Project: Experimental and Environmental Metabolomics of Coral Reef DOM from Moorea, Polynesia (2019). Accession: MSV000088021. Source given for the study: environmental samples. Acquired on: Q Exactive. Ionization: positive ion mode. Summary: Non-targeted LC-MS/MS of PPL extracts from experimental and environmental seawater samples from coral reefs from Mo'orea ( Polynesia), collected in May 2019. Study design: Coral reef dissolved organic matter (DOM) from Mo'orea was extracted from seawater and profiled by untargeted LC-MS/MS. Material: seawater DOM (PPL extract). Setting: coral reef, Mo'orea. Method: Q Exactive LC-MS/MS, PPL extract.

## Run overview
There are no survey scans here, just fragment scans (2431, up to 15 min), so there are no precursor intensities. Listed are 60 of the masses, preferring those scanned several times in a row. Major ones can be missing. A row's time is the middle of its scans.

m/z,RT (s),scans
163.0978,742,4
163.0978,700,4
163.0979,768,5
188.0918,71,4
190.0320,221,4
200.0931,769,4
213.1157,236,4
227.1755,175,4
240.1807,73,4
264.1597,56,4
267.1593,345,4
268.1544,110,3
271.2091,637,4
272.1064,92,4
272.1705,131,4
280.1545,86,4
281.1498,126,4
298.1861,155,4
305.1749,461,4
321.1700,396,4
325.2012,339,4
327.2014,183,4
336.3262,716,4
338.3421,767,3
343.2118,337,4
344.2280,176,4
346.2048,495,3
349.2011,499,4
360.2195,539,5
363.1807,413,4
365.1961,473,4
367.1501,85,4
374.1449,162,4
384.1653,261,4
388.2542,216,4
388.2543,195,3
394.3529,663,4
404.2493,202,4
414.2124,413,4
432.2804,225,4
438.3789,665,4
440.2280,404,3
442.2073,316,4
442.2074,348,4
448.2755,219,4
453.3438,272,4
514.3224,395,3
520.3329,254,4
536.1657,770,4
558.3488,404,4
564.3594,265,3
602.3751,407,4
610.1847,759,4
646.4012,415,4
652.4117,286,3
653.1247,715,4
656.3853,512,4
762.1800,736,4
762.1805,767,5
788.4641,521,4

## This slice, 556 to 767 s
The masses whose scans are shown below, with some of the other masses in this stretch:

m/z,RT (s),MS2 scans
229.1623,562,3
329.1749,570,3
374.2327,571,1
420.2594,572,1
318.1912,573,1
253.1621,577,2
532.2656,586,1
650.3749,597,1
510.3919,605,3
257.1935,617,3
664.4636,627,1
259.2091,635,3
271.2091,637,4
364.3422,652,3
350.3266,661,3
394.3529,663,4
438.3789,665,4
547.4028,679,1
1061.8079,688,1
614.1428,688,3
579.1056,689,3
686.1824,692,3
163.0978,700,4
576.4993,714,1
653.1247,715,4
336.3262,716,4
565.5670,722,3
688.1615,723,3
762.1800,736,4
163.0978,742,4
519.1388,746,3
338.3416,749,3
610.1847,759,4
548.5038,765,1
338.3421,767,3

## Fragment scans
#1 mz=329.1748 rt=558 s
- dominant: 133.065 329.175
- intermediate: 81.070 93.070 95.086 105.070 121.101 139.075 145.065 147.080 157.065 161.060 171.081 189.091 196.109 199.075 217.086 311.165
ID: Ion C20H25O4+, likely [M+H]+ of C20H24O4; structure open. Estimated probability 0.93.

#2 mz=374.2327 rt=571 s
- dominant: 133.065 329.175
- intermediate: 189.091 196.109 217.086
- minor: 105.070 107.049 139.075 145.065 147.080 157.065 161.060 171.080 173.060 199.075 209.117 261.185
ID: Tentative composition C22H32NO4+. Estimated probability 0.80.

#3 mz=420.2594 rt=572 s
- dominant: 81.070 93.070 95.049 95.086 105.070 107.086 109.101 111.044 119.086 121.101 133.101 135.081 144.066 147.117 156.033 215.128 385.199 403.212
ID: Tentative composition C20H38NO8+. Estimated probability 0.84.

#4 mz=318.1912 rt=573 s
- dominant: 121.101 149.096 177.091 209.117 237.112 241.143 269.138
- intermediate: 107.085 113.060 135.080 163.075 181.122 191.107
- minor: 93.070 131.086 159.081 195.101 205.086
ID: Ion C15H28NO6+, likely [M+NH4]+ of C15H24O6; structure open. Estimated probability 1.00.

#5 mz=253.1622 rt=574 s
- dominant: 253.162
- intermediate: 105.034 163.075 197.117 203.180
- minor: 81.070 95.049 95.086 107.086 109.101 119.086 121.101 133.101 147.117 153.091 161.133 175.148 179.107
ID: Small ions: 147.117 C11H15+, 121.101 C9H13+, 107.086 C8H11+, 95.086 C7H11+, 95.049 C6H7O+.

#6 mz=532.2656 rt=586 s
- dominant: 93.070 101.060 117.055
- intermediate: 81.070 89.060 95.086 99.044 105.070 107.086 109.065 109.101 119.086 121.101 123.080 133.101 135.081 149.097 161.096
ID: Candidate ion formulas, none certain: C27H38N3O8+, score 0.45. Small ions: 135.081 C9H11O+, 119.086 C9H11+, 117.055 C5H9O3+, 101.060 C5H9O2+, 93.070 C7H9+.

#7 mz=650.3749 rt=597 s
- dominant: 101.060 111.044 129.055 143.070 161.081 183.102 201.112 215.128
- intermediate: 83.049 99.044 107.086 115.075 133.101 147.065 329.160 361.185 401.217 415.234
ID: Ion C31H56NO13+, likely [M+NH4]+ of C31H52O13; structure open. Estimated probability 0.89.

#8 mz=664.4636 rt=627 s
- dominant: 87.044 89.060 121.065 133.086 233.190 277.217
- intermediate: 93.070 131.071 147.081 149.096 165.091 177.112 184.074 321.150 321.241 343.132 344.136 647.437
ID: Ion C34H66NO11+, likely [M+NH4]+ of C34H62O11; structure open. Estimated probability 0.96.
Candidates for C34H62O11 [M+NH4]+, with the chance of each: Oxtoxynol-10, CC(C)(C)CC(C)(C)c1ccc(OCCOCCOCCOCCOCCOCCOCCOCCOCCOCCO)cc1 0.48 | CCCCCCCCc1ccc(OCCOCCOCCOCCOCCOCCOCCOCCOCCOCCO)cc1 0.10 | something else 0.42

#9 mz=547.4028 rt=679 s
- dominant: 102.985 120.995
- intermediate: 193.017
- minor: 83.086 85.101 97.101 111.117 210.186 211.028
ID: Tentative composition C30H59O6S+. Estimated probability 0.88.

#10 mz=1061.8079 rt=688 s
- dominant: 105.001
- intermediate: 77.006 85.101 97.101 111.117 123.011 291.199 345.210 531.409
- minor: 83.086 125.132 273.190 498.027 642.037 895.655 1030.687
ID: Tentative composition C60H117O10S2+. Estimated probability 0.58.

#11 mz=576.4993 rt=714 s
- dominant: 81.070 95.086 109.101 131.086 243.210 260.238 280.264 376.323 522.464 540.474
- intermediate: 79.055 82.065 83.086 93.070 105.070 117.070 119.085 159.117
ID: Tentative composition C36H66NO4+. Estimated probability 0.59.

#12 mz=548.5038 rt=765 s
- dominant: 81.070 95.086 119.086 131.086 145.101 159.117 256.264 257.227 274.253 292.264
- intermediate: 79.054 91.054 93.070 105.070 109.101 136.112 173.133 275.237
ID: A weak lead: Cer 35:3;O2, C35H65NO3, [M+H]+. Estimated probability 0.83.

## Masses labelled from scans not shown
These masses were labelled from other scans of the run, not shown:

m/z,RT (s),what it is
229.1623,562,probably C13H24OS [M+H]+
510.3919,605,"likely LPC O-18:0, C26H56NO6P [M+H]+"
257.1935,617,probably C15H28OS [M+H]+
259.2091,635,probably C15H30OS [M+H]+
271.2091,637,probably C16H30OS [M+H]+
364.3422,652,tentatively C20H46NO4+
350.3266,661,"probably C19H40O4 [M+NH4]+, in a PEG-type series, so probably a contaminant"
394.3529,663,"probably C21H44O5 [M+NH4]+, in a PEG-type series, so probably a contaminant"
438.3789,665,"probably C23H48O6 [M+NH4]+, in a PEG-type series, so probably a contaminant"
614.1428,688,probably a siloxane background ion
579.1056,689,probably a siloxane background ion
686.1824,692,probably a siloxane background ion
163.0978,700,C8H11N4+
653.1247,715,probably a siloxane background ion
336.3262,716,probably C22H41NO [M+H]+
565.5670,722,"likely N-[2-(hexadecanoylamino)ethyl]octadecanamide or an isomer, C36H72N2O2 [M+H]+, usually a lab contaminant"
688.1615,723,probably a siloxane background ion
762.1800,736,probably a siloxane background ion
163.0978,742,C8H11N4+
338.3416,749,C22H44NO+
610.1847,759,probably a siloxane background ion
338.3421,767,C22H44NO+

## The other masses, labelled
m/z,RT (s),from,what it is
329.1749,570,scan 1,probably C20H24O4 [M+H]+
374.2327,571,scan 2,tentatively C22H32NO4+
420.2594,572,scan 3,tentatively C20H38NO8+
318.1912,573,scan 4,probably C15H24O6 [M+NH4]+
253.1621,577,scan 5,unlabelled
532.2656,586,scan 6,unlabelled
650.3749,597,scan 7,probably C31H52O13 [M+NH4]+
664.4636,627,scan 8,probably C34H62O11 [M+NH4]+
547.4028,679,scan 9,tentatively C30H59O6S+
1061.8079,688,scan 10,tentatively C60H117O10S2+
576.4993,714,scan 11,tentatively C36H66NO4+
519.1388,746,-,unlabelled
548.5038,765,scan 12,"tentatively Cer 35:3;O2, C35H65NO3 [M+H]+"